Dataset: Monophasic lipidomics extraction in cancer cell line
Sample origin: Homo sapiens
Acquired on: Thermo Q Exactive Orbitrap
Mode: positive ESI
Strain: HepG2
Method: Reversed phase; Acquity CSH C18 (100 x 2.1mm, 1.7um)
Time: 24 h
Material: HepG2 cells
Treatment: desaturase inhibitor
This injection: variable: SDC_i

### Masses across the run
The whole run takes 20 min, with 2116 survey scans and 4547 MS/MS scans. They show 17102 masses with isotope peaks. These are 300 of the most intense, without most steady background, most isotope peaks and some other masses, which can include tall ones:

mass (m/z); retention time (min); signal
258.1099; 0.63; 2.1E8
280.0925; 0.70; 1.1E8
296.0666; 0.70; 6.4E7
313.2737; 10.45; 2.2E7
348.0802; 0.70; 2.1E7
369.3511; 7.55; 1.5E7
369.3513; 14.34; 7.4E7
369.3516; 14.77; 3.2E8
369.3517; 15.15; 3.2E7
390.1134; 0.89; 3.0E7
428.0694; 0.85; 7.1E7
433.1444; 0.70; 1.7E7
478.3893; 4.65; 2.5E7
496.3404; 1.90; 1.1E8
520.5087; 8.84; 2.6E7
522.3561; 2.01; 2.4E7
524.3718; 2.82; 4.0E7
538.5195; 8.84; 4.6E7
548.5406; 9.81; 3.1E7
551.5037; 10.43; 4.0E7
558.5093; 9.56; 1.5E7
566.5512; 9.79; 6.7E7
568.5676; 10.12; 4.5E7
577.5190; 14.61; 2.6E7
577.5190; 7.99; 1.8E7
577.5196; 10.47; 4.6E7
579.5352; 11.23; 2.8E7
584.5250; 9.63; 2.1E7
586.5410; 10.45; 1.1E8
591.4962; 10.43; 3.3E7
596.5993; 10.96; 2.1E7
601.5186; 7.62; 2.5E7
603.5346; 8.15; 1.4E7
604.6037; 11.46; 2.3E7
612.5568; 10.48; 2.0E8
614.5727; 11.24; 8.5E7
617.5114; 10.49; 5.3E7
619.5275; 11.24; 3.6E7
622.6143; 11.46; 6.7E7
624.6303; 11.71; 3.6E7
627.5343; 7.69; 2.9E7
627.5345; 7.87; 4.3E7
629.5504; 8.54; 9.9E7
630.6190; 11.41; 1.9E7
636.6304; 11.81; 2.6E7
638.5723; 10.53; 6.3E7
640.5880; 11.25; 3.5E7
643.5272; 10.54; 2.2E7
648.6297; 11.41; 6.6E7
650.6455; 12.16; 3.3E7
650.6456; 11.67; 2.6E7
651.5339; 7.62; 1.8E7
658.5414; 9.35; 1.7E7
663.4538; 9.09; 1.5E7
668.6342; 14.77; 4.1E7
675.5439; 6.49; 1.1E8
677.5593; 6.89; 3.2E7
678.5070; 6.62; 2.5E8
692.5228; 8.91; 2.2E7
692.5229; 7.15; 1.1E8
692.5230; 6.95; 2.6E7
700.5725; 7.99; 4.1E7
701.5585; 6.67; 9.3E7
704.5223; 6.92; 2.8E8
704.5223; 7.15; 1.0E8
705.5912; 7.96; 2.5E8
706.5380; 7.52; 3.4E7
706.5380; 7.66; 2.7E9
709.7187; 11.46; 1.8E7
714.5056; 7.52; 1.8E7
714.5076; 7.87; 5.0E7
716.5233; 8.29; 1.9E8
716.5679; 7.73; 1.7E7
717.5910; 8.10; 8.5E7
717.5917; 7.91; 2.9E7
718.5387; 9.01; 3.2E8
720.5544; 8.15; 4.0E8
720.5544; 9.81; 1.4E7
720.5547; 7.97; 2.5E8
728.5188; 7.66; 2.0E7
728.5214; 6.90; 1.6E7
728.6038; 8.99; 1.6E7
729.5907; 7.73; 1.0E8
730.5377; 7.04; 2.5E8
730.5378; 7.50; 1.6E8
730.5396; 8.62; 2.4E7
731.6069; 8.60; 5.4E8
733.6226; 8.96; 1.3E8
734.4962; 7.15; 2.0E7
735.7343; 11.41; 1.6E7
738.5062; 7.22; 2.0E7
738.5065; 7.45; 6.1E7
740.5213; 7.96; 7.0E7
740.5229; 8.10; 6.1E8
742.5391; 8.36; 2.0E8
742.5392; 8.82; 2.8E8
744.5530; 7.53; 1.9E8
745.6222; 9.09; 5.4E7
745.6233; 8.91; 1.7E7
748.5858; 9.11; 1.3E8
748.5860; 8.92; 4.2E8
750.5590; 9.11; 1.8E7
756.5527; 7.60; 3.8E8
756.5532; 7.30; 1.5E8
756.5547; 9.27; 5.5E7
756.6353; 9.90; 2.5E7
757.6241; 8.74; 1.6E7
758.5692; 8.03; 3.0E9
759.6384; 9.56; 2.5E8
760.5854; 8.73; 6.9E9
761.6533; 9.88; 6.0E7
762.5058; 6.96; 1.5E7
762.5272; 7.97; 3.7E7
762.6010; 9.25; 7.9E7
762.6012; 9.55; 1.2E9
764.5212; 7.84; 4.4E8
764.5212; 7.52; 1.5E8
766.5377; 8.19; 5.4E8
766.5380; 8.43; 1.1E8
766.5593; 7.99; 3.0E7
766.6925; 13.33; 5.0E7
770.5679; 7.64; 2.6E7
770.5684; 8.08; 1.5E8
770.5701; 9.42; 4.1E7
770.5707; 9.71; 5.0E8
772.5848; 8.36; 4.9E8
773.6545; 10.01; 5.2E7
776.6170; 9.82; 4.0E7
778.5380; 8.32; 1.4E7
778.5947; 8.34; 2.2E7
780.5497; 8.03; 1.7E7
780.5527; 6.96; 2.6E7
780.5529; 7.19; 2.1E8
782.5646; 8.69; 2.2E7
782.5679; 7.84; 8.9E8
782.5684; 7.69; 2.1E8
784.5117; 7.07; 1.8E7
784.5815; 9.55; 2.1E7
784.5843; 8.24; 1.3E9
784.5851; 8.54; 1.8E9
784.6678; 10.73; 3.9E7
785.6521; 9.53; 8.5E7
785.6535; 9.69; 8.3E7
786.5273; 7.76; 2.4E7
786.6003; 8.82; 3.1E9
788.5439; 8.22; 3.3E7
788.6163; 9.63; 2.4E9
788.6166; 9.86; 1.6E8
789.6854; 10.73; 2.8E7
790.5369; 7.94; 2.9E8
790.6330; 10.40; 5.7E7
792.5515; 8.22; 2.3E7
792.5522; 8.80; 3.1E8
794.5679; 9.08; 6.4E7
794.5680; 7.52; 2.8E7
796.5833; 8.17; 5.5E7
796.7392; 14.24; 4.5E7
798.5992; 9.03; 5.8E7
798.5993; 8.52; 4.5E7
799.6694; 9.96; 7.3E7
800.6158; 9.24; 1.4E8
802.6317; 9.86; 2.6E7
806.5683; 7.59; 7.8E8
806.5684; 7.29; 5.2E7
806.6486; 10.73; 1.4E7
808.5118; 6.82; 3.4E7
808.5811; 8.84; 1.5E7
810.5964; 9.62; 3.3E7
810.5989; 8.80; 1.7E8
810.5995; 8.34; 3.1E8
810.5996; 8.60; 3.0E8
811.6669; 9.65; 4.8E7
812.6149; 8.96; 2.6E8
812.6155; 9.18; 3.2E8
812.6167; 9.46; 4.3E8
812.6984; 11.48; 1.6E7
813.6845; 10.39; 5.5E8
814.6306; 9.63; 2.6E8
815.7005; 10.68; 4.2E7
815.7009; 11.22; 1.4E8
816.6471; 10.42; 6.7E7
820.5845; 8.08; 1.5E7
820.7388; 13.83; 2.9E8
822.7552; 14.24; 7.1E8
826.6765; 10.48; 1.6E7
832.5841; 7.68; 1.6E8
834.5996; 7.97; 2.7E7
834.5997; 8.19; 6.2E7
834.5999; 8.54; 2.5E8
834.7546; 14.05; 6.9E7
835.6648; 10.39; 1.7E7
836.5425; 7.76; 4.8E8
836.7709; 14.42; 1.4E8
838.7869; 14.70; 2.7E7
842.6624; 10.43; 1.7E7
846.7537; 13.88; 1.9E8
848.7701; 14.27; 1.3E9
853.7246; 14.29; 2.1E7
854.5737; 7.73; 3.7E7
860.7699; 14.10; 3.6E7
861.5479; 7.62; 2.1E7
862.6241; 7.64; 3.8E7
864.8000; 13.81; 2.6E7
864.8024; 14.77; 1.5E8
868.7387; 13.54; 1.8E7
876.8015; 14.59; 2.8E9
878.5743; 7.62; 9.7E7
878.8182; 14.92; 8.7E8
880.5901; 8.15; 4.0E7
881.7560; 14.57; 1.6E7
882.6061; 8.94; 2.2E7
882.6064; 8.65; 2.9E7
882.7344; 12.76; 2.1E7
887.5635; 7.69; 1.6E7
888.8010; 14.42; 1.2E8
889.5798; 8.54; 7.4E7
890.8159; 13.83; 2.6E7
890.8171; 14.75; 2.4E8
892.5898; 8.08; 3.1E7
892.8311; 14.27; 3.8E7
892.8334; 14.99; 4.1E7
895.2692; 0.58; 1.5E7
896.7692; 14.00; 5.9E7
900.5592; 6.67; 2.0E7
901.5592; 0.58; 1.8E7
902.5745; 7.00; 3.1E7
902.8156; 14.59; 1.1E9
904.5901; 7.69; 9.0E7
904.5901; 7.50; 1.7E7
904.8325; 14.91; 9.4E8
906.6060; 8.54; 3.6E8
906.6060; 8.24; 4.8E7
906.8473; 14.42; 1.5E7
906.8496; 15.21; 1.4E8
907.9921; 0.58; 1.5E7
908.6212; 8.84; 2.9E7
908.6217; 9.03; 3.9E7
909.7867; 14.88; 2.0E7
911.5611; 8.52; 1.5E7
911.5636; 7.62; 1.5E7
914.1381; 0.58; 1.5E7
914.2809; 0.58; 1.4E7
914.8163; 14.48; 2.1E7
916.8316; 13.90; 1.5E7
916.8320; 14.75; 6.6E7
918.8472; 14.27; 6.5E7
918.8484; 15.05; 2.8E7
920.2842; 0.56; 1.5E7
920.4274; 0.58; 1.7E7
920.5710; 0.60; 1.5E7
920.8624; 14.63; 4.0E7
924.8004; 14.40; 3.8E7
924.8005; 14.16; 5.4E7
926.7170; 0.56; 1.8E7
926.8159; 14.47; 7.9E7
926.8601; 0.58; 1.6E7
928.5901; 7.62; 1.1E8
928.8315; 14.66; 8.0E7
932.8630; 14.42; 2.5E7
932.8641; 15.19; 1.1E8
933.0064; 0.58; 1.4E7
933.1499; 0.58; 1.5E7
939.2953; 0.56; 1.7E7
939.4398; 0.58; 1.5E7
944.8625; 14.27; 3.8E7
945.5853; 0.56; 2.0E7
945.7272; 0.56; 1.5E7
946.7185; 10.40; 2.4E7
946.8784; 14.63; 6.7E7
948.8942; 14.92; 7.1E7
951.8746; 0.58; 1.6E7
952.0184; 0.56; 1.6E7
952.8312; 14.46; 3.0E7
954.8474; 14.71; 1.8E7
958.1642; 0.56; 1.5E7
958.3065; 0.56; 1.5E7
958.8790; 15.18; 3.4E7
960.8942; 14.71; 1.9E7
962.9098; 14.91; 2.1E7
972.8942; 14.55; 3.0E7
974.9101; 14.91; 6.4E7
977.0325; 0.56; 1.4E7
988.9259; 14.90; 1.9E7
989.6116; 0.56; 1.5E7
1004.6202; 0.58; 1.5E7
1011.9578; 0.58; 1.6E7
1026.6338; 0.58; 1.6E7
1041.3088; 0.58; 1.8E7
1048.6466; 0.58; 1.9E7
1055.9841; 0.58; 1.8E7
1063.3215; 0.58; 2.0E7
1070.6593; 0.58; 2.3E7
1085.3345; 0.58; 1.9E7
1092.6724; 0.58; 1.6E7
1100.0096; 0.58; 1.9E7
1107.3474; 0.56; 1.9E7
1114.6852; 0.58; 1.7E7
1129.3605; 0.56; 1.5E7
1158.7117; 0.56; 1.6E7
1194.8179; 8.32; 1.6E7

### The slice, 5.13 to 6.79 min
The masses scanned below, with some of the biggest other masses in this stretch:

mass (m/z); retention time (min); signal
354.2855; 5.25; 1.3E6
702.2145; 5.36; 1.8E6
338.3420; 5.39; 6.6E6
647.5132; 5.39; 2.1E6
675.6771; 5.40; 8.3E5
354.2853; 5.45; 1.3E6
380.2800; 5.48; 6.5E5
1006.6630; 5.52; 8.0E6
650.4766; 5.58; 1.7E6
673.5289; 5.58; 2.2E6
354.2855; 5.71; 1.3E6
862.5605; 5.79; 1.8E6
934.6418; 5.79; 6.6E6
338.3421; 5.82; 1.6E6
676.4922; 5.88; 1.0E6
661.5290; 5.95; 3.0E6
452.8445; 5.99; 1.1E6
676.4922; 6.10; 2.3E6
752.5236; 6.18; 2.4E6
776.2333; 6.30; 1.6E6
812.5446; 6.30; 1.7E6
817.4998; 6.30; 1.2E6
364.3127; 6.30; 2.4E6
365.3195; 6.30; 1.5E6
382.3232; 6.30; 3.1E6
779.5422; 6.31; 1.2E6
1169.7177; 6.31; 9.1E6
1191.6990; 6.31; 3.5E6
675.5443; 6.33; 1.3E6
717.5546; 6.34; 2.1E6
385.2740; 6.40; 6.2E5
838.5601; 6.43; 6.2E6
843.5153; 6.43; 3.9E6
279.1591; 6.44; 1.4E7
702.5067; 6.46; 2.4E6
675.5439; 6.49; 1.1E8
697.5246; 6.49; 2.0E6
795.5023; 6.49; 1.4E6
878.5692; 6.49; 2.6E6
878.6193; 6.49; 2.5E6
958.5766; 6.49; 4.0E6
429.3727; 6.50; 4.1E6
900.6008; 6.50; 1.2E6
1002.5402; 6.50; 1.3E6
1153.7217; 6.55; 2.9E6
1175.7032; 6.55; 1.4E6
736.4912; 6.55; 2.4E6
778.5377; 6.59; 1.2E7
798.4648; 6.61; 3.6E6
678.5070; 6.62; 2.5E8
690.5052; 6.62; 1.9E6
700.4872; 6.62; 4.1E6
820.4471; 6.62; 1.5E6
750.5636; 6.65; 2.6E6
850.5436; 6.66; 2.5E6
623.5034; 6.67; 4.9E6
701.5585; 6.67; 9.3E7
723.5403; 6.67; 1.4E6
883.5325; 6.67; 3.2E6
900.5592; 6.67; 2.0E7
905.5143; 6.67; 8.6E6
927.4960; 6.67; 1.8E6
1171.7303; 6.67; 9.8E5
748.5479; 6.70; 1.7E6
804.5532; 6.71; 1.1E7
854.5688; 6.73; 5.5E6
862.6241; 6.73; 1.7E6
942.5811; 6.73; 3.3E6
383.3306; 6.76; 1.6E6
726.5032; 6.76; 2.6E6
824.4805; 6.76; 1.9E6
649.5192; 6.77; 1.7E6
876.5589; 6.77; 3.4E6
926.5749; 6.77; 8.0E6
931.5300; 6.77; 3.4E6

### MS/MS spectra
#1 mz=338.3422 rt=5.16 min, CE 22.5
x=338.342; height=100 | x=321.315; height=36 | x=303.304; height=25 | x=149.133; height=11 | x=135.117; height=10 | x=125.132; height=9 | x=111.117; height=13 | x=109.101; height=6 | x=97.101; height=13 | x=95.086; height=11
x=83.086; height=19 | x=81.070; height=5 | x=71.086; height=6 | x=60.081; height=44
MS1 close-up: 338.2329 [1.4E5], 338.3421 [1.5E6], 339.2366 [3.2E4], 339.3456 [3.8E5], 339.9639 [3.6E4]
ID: Likely formula C22H43NO ([M+H]+, ion C22H44NO+). Confidence 0.94. Likely class: Fatty Acyls.
Peak assignments: 338.342 precursor; 321.315 C22H41O+ loss of NH3; 303.304 C22H39+ loss of H2O + NH3; 149.133 C11H17+; 135.117 C10H15+; 125.132 C9H17+; 111.117 C8H15+; 109.101 C8H13+; 97.101 C7H13+; 95.086 C7H11+; 83.086 C6H11+; 81.070 C6H9+; 71.086 C5H11+; 60.081 C3H10N+

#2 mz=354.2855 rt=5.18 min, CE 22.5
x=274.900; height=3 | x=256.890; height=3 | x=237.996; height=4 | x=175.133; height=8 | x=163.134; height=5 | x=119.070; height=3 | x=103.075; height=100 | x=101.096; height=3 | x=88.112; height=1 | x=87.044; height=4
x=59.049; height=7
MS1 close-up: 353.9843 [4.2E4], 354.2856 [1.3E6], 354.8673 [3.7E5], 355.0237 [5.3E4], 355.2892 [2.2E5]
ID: Likely formula C17H36O6 ([M+NH4]+, ion C17H40NO6+). Confidence 0.93. Likely class: Organooxygen compounds.
Ranked candidates for C17H36O6 [M+NH4]+: CCCCOCCOCCOCOCCOCCOCCCC (28%); not listed (72%)
Peak assignments: 175.133 C9H19O3+; 163.134 C8H19O3+ loss of C9H21NO3; 103.075 C5H11O2+; 59.049 C3H7O+

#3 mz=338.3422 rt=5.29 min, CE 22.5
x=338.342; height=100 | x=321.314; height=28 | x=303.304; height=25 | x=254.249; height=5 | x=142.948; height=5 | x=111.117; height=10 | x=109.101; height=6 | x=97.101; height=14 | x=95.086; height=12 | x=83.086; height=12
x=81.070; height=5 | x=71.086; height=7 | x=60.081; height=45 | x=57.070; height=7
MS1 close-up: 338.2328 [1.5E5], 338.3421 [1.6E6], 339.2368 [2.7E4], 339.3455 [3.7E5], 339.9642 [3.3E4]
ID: Likely formula C22H43NO ([M+H]+, ion C22H44NO+). Confidence 0.70.
Peak assignments: 338.342 precursor; 321.314 C22H41O+ loss of NH3; 303.304 C22H39+ loss of H2O + NH3; 254.249 C16H32NO+ loss of C6H12; 111.117 C8H15+; 109.101 C8H13+; 97.101 C7H13+; 95.086 C7H11+; 83.086 C6H11+; 81.070 C6H9+; 71.086 C5H11+; 60.081 C3H10N+; 57.070 C4H9+

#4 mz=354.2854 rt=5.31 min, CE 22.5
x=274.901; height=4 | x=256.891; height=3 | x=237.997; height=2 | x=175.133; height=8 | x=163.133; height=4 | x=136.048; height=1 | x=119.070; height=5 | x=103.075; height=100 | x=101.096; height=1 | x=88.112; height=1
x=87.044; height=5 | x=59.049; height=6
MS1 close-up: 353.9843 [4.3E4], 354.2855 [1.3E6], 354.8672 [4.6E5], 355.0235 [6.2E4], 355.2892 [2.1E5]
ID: Likely formula C17H36O6 ([M+NH4]+, ion C17H40NO6+). Confidence 0.93. Likely class: Organooxygen compounds.
Ranked candidates for C17H36O6 [M+NH4]+: CCCCOCCOCCOCOCCOCCOCCCC (28%); not listed (72%)
Peak assignments: 175.133 C9H19O3+; 119.070 C5H11O3+; 103.075 C5H11O2+; 87.044 C4H7O2+; 59.049 C3H7O+

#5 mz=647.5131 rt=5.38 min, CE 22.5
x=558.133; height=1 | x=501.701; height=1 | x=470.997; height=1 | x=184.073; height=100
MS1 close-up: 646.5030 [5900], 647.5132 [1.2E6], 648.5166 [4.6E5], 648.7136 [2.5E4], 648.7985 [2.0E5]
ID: Likely formula C35H71N2O6P ([M+H]+, ion C35H72N2O6P+). Confidence 0.83. Likely class: Sphingolipids.
Peak assignments: 184.073 C5H15NO4P+

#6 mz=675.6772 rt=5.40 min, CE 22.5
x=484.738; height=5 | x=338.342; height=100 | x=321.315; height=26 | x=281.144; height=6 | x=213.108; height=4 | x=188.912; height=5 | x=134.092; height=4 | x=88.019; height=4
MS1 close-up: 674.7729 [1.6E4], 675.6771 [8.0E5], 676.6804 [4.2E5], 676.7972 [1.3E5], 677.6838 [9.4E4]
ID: This mass peaks at the same time as that of scan 1, and together they fit one molecule, C22H43NO, as [M+H]+ there and [2M+H]+ here. Probably FA 22:1 amide, C22H43NO, as [2M+H]+. Another ion of the same compound would help confirm this. Confidence 0.86.
Peak assignments: 338.342 C22H44NO+; 321.315 C22H41O+

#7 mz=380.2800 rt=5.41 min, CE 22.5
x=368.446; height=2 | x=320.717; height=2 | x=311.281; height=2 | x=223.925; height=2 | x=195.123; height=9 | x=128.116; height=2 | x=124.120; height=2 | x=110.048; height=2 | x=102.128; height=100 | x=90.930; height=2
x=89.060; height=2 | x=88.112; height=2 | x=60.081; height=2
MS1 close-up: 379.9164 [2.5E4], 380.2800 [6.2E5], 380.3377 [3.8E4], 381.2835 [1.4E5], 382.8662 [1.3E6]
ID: Best ion formula, uncertain: C22H38NO4+. Confidence 0.53.
Peak assignments: 102.128 C6H16N+

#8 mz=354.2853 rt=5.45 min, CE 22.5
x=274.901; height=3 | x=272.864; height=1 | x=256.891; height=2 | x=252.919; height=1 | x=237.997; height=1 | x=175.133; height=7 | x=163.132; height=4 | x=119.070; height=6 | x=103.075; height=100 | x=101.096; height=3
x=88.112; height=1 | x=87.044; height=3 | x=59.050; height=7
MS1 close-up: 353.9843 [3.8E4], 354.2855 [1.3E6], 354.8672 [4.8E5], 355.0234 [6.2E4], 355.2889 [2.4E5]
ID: Likely formula C17H36O6 ([M+NH4]+, ion C17H40NO6+). Confidence 0.93. Likely class: Organooxygen compounds.
Ranked candidates for C17H36O6 [M+NH4]+: CCCCOCCOCCOCOCCOCCOCCCC (28%); not listed (72%)
Peak assignments: 175.133 C9H19O3+; 163.132 C8H19O3+ loss of C9H21NO3; 119.070 C5H11O3+; 103.075 C5H11O2+; 59.050 C3H7O+

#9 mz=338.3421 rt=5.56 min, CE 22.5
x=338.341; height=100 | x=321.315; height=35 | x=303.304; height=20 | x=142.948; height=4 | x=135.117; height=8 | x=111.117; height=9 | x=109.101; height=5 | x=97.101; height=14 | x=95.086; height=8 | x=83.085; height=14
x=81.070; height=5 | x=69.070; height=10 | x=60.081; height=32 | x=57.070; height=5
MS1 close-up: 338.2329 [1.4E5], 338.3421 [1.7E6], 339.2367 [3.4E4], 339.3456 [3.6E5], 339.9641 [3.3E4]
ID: Elutes with scan 6, and together they fit one molecule, C22H43NO, as [2M+H]+ there and [M+H]+ here. The ion is then C22H44NO+.
Peak assignments: 338.341 precursor; 321.315 C22H41O+ loss of NH3; 303.304 C22H39+ loss of H2O + NH3; 135.117 C10H15+; 111.117 C8H15+; 109.101 C8H13+; 97.101 C7H13+; 95.086 C7H11+; 83.085 C6H11+; 81.070 C6H9+; 69.070 C5H9+; 60.081 C3H10N+; 57.070 C4H9+

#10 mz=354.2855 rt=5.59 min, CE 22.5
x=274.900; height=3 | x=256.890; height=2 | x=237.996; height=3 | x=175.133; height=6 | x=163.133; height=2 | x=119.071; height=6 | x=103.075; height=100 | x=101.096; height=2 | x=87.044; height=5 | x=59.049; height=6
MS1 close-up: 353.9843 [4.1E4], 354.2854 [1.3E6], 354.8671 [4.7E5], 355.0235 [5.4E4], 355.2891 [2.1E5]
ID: Likely formula C17H36O6 ([M+NH4]+, ion C17H40NO6+). Confidence 0.93. Likely class: Organooxygen compounds.
Ranked candidates for C17H36O6 [M+NH4]+: CCCCOCCOCCOCOCCOCCOCCCC (28%); not listed (72%)
Peak assignments: 175.133 C9H19O3+; 119.071 C5H11O3+; 103.075 C5H11O2+; 87.044 C4H7O2+; 59.049 C3H7O+

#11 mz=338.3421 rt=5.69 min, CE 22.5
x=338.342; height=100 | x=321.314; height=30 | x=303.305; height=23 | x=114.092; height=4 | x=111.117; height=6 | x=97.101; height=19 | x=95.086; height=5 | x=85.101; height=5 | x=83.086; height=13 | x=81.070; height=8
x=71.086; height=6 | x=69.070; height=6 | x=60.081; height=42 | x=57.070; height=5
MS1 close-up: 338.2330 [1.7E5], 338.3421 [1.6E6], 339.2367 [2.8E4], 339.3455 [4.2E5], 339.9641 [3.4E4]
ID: The ion is C22H44NO+. Confidence 1.00.
Peak assignments: 338.342 precursor; 321.314 C22H41O+ loss of NH3; 303.305 C22H39+ loss of H2O + NH3; 114.092 C6H12NO+; 111.117 C8H15+; 97.101 C7H13+; 95.086 C7H11+; 85.101 C6H13+; 83.086 C6H11+; 81.070 C6H9+; 71.086 C5H11+; 69.070 C5H9+; 60.081 C3H10N+; 57.070 C4H9+

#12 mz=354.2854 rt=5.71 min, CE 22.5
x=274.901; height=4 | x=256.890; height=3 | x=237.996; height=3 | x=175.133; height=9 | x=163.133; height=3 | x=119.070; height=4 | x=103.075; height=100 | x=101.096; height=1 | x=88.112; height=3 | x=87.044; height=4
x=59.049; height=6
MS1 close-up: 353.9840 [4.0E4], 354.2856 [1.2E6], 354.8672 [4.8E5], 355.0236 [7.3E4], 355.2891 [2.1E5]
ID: Likely formula C17H36O6 ([M+NH4]+, ion C17H40NO6+). Confidence 0.92. Likely class: Organooxygen compounds.
Ranked candidates for C17H36O6 [M+NH4]+: CCCCOCCOCCOCOCCOCCOCCCC (28%); not listed (72%)
Peak assignments: 175.133 C9H19O3+; 119.070 C5H11O3+; 103.075 C5H11O2+; 59.049 C3H7O+

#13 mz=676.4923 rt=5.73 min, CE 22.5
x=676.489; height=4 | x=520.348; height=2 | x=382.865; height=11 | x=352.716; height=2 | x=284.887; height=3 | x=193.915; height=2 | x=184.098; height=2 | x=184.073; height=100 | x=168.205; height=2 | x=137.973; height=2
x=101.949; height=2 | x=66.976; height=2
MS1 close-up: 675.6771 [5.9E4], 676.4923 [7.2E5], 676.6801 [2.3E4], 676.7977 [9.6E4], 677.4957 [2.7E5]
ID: [M+H]+ of PC 28:1, C36H70NO8P (rule-based lipid annotation).
Peak assignments: 676.489 precursor; 184.073 C5H15NO4P+

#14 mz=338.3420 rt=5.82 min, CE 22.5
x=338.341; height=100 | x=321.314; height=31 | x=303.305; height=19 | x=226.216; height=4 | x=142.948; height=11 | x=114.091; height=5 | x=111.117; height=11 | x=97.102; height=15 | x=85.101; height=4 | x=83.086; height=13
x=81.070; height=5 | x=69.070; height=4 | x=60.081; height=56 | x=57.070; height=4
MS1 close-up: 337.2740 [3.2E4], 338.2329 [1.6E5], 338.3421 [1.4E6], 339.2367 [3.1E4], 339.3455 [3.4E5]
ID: The ion is C22H44NO+. Confidence 1.00.
Peak assignments: 338.341 precursor; 321.314 C22H41O+ loss of NH3; 303.305 C22H39+ loss of H2O + NH3; 226.216 C14H28NO+ loss of C8H16; 114.091 C6H12NO+; 111.117 C8H15+; 97.102 C7H13+; 85.101 C6H13+; 83.086 C6H11+; 81.070 C6H9+; 69.070 C5H9+; 60.081 C3H10N+; 57.070 C4H9+

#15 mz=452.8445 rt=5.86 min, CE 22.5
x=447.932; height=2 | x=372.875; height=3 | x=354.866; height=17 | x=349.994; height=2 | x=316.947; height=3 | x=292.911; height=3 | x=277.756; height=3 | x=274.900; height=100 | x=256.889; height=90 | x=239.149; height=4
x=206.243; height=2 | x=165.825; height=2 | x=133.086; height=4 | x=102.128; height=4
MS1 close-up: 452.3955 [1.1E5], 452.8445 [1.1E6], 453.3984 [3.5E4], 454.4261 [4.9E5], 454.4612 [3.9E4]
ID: Reads as inorganic or metal-containing ion. Confidence 0.80.

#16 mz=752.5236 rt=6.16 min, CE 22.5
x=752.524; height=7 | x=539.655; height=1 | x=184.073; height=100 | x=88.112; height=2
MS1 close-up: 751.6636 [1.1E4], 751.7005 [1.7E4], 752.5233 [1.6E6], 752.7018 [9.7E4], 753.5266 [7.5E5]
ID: Likely formula C42H74NO8P ([M+H]+, ion C42H75NO8P+). Confidence 0.84. Likely class: Glycerophospholipids.
Peak assignments: 752.524 precursor; 184.073 C5H15NO4P+

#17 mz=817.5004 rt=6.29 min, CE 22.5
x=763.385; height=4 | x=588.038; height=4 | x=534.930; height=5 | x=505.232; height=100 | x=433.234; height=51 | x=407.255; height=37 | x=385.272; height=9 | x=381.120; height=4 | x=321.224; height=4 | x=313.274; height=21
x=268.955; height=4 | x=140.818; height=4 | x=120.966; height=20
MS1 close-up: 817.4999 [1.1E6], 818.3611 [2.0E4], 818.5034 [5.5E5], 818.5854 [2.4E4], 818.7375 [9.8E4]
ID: Best ion formula, uncertain: C44H75NaO10P+.
Peak assignments: 313.274 C19H37O3+

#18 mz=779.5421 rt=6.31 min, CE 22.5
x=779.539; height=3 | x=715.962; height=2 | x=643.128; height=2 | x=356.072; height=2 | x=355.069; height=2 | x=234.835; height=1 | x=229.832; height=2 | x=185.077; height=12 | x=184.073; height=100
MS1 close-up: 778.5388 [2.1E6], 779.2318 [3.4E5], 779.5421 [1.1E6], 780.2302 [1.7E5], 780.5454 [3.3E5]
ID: Probably PC 36:6, C44H76NO8P, as [M+H]+. What was isolated is the M+1 isotope of that ion. Confidence 0.88.

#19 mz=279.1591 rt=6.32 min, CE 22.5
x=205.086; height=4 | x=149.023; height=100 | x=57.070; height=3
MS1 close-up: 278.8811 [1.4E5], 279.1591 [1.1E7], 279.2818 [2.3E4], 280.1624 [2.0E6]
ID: Likely formula C16H22O4 ([M+H]+, ion C16H23O4+). Confidence 0.73. Likely class: Benzene and substituted derivatives.
Ranked candidates for C16H22O4 [M+H]+: Dibutyl phthalate, CCCCOC(=O)c1ccccc1C(=O)OCCCC (44%); Diisobutyl phthalate, CC(C)COC(=O)c1ccccc1C(=O)OCC(C)C (7%); Butyl isobutyl phthalate, CCCCOC(=O)c1ccccc1C(=O)OCC(C)C (6%); Octyl hydrogen phthalate, CCCCCCCCOC(=O)c1ccccc1C(=O)O (5%); not listed (38%)
Peak assignments: 149.023 C8H5O3+ loss of C8H18O

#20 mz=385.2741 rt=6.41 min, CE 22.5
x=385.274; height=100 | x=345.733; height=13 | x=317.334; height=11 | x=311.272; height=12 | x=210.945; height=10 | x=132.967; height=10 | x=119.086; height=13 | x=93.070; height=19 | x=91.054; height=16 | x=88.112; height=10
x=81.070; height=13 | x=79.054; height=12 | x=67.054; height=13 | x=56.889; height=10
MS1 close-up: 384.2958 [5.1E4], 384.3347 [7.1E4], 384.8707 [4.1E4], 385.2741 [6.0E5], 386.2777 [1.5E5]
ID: Best ion formula, uncertain: C25H37O3+. Confidence 0.56.
Ranked candidates for C25H36O3 [M+H]+: Debilisone D, C=CCCC=CC#CC#CCCCCCCCCCCC1CC(CO)OC1=O (13%); not listed (87%)
Peak assignments: 385.274 precursor; 311.272 C23H35+ loss of C2H2O3; 119.086 C9H11+; 93.070 C7H9+; 91.054 C7H7+; 81.070 C6H9+; 79.054 C6H7+; 67.054 C5H7+

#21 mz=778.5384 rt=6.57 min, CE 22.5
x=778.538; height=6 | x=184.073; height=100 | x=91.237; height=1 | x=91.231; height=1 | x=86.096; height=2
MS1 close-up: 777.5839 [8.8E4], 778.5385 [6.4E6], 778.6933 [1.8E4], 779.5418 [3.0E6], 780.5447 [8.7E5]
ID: Likely formula C44H76NO8P ([M+H]+, ion C44H77NO8P+). Confidence 0.85. Likely class: Glycerophospholipids. A better scan would help confirm this.
Peak assignments: 778.538 precursor; 184.073 C5H15NO4P+

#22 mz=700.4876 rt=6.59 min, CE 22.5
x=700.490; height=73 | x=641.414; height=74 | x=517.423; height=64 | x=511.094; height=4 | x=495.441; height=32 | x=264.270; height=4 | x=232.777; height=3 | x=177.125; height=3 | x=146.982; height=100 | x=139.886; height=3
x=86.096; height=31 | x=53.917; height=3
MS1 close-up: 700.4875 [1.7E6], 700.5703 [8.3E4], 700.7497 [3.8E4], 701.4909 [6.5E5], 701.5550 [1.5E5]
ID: [M+Na]+ of PC 28:0, C36H72NO8P; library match, given at the level the spectrum supports. Class: phosphatidylcholine.
Peak assignments: 700.490 precursor; 641.414 C33H63NaO8P+ loss of C3H9N; 146.982 C2H5NaO4P+; 86.096 C5H12N+

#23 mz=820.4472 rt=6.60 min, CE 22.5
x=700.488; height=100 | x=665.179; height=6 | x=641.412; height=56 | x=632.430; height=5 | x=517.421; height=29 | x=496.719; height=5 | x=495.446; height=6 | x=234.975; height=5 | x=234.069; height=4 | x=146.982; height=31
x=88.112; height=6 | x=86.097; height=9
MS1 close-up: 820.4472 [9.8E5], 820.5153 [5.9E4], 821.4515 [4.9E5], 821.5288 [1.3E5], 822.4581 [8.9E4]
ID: By mass alone: 88.112 C5H14N+, 86.097 C5H12N+.

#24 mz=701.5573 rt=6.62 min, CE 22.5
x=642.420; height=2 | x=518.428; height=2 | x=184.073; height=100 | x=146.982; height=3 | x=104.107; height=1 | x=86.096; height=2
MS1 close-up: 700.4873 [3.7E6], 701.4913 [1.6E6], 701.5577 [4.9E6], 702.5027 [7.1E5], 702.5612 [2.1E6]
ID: Likely formula C39H77N2O6P ([M+H]+, ion C39H78N2O6P+). Confidence 1.00. Likely class: Sphingolipids.
Peak assignments: 184.073 C5H15NO4P+

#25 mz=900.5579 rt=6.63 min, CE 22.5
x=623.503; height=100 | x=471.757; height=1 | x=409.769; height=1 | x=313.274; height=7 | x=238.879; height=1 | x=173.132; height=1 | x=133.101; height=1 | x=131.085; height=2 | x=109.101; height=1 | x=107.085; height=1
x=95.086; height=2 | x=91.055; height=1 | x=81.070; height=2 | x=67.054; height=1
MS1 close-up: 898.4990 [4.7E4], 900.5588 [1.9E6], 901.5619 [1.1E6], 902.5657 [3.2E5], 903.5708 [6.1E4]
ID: Fragments are those of a phosphatidylinositol. Mass fits PI 38:6, C47H79O13P, as [M+NH4]+.
Peak assignments: 313.274 C19H37O3+

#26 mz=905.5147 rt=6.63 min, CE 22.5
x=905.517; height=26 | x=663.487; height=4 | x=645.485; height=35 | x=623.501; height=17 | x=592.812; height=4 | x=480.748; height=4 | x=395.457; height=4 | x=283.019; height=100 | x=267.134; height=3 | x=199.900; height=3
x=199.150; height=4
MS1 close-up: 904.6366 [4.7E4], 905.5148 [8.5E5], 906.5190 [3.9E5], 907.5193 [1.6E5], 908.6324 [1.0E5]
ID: Appears at about the same time as scan 25, and together they fit one molecule, C47H79O13P, as [M+NH4]+ there and [M+Na]+ here. Lipid PI 38:6 (C47H79O13P, [M+Na]+); chains and positions are not fixed. Confidence 0.96.
Peak assignments: 905.517 precursor; 283.019 C6H13NaO9P+

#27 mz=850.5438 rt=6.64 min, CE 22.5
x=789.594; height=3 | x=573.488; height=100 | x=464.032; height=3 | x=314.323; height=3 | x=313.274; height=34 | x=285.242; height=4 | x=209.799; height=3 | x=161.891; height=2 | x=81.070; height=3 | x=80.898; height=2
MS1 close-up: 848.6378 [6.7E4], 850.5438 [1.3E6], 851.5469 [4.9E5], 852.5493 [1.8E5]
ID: [M+NH4]+ of PI 34:3, C43H77O13P (rule-based lipid annotation).
Peak assignments: 573.488 C37H65O4+; 313.274 C19H37O3+

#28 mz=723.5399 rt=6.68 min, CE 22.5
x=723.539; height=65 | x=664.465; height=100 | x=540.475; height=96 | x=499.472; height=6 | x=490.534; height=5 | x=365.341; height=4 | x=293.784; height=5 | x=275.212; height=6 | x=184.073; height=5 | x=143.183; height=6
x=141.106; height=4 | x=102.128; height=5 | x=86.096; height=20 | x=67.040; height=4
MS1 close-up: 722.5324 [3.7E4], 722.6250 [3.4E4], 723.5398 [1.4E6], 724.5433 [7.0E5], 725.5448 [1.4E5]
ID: Appears at about the same time as scan 24, and the two masses fit one molecule, C39H77N2O6P, as [M+H]+ there and [M+Na]+ here. Lipid SM 34:2;O2 (C39H77N2O6P, [M+Na]+); chains and positions are not fixed. Confidence 0.94.
Peak assignments: 723.539 precursor; 664.465 C36H68NNaO6P+ loss of C3H9N; 490.534 C34H68N+; 365.341 C24H45O2+; 102.128 C6H16N+; 86.096 C5H12N+

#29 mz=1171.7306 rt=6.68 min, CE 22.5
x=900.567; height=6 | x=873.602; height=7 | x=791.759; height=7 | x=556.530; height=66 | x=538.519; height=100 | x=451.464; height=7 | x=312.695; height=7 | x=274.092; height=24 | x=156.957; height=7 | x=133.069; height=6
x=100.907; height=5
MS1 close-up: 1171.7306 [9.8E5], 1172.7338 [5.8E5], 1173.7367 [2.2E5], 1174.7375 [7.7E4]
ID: Best ion formula, uncertain: C57H107N2O22+. Another ion of the same compound would help confirm this. Some main peaks are unassigned, so the spectrum may be mixed.

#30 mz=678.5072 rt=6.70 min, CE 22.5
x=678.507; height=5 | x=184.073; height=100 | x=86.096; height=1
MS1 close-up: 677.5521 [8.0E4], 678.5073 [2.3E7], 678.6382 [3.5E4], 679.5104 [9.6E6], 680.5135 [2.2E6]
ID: Appears at about the same time as scan 22, and together they fit one molecule, C36H72NO8P, as [M+Na]+ there and [M+H]+ here. That would make the ion C36H73NO8P+.
Peak assignments: 678.507 precursor; 184.073 C5H15NO4P+

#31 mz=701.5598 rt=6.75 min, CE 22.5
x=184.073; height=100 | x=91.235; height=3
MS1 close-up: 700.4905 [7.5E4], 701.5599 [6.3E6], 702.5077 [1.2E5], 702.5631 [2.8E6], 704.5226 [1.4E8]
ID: Elutes with scan 28, and together they fit one molecule, C39H77N2O6P, as [M+Na]+ there and [M+H]+ here. Lipid SM 34:2;O2 (C39H77N2O6P, [M+H]+); chains and positions are not fixed. A better scan would help confirm this. Confidence 0.92.
Peak assignments: 184.073 C5H15NO4P+

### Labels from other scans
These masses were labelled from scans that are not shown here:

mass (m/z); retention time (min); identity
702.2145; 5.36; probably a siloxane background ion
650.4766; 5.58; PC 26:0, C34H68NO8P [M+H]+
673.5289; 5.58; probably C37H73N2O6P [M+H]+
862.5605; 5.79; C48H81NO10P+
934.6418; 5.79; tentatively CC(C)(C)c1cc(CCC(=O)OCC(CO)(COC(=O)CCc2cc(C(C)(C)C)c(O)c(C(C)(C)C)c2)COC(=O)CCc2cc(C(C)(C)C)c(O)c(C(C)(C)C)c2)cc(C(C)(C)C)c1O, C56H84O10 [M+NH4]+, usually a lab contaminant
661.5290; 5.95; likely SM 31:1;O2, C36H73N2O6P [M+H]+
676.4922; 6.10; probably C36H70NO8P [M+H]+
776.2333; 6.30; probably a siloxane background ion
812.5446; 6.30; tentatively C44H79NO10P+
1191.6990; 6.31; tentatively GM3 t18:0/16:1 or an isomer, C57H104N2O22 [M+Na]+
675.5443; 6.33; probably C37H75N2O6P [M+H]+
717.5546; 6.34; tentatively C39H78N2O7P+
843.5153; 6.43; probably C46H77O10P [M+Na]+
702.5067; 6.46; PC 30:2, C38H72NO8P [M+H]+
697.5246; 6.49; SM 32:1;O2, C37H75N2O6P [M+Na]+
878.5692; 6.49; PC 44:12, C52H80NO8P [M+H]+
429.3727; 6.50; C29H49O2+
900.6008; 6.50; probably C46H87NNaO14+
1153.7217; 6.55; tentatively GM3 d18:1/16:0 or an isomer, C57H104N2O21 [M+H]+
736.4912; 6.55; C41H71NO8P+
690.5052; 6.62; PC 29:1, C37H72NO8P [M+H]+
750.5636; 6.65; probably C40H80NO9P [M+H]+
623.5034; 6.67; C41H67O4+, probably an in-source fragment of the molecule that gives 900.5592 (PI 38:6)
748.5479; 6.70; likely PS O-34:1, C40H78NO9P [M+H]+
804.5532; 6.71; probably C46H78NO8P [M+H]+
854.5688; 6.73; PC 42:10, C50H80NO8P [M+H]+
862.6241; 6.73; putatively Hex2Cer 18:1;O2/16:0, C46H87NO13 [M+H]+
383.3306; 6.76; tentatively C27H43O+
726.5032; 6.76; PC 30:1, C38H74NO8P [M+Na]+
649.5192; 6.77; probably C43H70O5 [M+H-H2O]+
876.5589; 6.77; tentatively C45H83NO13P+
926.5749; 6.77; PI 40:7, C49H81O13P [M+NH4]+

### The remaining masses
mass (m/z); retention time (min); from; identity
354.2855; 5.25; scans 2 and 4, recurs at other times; probably C17H36O6 [M+NH4]+ (perhaps background, or a peak's tail)
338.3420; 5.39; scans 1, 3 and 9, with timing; probably [M+H]+ of the molecule that gives 675.6771 (likely FA 22:1 amide), usually a lab contaminant
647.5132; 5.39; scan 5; probably C35H71N2O6P [M+H]+
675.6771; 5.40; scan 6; likely FA 22:1 amide, C22H43NO [2M+H]+, usually a lab contaminant
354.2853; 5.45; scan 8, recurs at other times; probably C17H36O6 [M+NH4]+ (perhaps background, or a peak's tail)
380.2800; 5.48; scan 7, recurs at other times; tentatively C22H38NO4+ (perhaps background, or a peak's tail)
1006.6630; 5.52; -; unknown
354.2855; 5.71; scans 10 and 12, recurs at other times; probably C17H36O6 [M+NH4]+ (perhaps background, or a peak's tail)
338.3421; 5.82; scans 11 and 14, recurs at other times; C22H44NO+ (perhaps background, or a peak's tail)
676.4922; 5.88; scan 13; PC 28:1, C36H70NO8P [M+H]+
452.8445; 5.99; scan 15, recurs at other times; probably an inorganic or metal-containing ion (perhaps background, or a peak's tail)
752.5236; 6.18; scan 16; probably C42H74NO8P [M+H]+
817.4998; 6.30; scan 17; tentatively C44H75NaO10P+
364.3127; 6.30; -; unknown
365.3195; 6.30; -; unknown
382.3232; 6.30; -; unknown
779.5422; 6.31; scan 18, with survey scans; probably an isotope peak of 778.5389
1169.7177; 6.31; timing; probably [M+H]+ of the molecule that gives 1191.6990 (tentatively GM3 t18:0/16:1 or an isomer)
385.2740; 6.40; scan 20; tentatively C25H37O3+
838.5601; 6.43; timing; probably [M+NH4]+ of the molecule that gives 843.5153 (C46H77O10P)
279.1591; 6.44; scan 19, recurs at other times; probably C16H22O4 [M+H]+ (perhaps background, or a peak's tail)
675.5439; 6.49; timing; probably [M+H]+ of the molecule that gives 697.5246 (SM 32:1;O2)
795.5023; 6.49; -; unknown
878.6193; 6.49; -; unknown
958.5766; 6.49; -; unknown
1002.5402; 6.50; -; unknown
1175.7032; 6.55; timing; probably [M+Na]+ of the molecule that gives 1153.7217 (tentatively GM3 d18:1/16:0 or an isomer)
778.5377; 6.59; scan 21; probably C44H76NO8P [M+H]+
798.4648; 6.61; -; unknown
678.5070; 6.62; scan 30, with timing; probably [M+H]+ of the molecule that gives 700.4872 (putatively PC 28:0)
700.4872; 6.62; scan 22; putatively PC 28:0, C36H72NO8P [M+Na]+
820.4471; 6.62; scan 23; unknown
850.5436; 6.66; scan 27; PI 34:3, C43H77O13P [M+NH4]+
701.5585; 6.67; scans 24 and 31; likely SM 34:2;O2, C39H77N2O6P [M+H]+
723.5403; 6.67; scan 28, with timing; probably [M+Na]+ of the molecule that gives 701.5585 (likely SM 34:2;O2)
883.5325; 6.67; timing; probably [M+H]+ of the molecule that gives 900.5592 (PI 38:6)
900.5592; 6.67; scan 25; PI 38:6, C47H79O13P [M+NH4]+
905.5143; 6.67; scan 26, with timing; probably [M+Na]+ of the molecule that gives 900.5592 (PI 38:6)
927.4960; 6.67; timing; probably [M+2Na-H]+ of the molecule that gives 900.5592 (PI 38:6)
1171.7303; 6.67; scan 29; tentatively C57H107N2O22+ (the spectrum may be mixed)
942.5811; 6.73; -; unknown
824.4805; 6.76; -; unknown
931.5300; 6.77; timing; probably [M+Na]+ of the molecule that gives 926.5749 (PI 40:7)

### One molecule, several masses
- At 5.40 min, 2 masses probably come from one molecule, likely FA 22:1 amide (C22H43NO), usually a lab contaminant: 675.6771 [2M+H]+ and 338.3420 [M+H]+.
- At 6.31 min, 2 masses probably come from one molecule, tentatively GM3 t18:0/16:1 or an isomer (C57H104N2O22): 1191.6990 [M+Na]+ and 1169.7177 [M+H]+.
- At 6.43 min, 2 masses probably come from one molecule, C46H77O10P: 843.5153 [M+Na]+ and 838.5601 [M+NH4]+.
- At 6.49 min, 2 masses probably come from one molecule, SM 32:1;O2 (C37H75N2O6P): 697.5246 [M+Na]+ and 675.5439 [M+H]+.
- At 6.55 min, 2 masses probably come from one molecule, tentatively GM3 d18:1/16:0 or an isomer (C57H104N2O21): 1153.7217 [M+H]+ and 1175.7032 [M+Na]+.
- At 6.62 min, 2 masses probably come from one molecule, putatively PC 28:0 (C36H72NO8P): 700.4872 [M+Na]+ and 678.5070 [M+H]+.
- At 6.67 min, 2 masses probably come from one molecule, likely SM 34:2;O2 (C39H77N2O6P): 701.5585 [M+H]+ and 723.5403 [M+Na]+.
- At 6.67 min, 5 masses probably come from one molecule, PI 38:6 (C47H79O13P): 900.5592 [M+NH4]+, 883.5325 [M+H]+, 905.5143 [M+Na]+, 927.4960 [M+2Na-H]+ and 623.5034 fragment.
- At 6.77 min, 2 masses probably come from one molecule, PI 40:7 (C49H81O13P): 926.5749 [M+NH4]+ and 931.5300 [M+Na]+.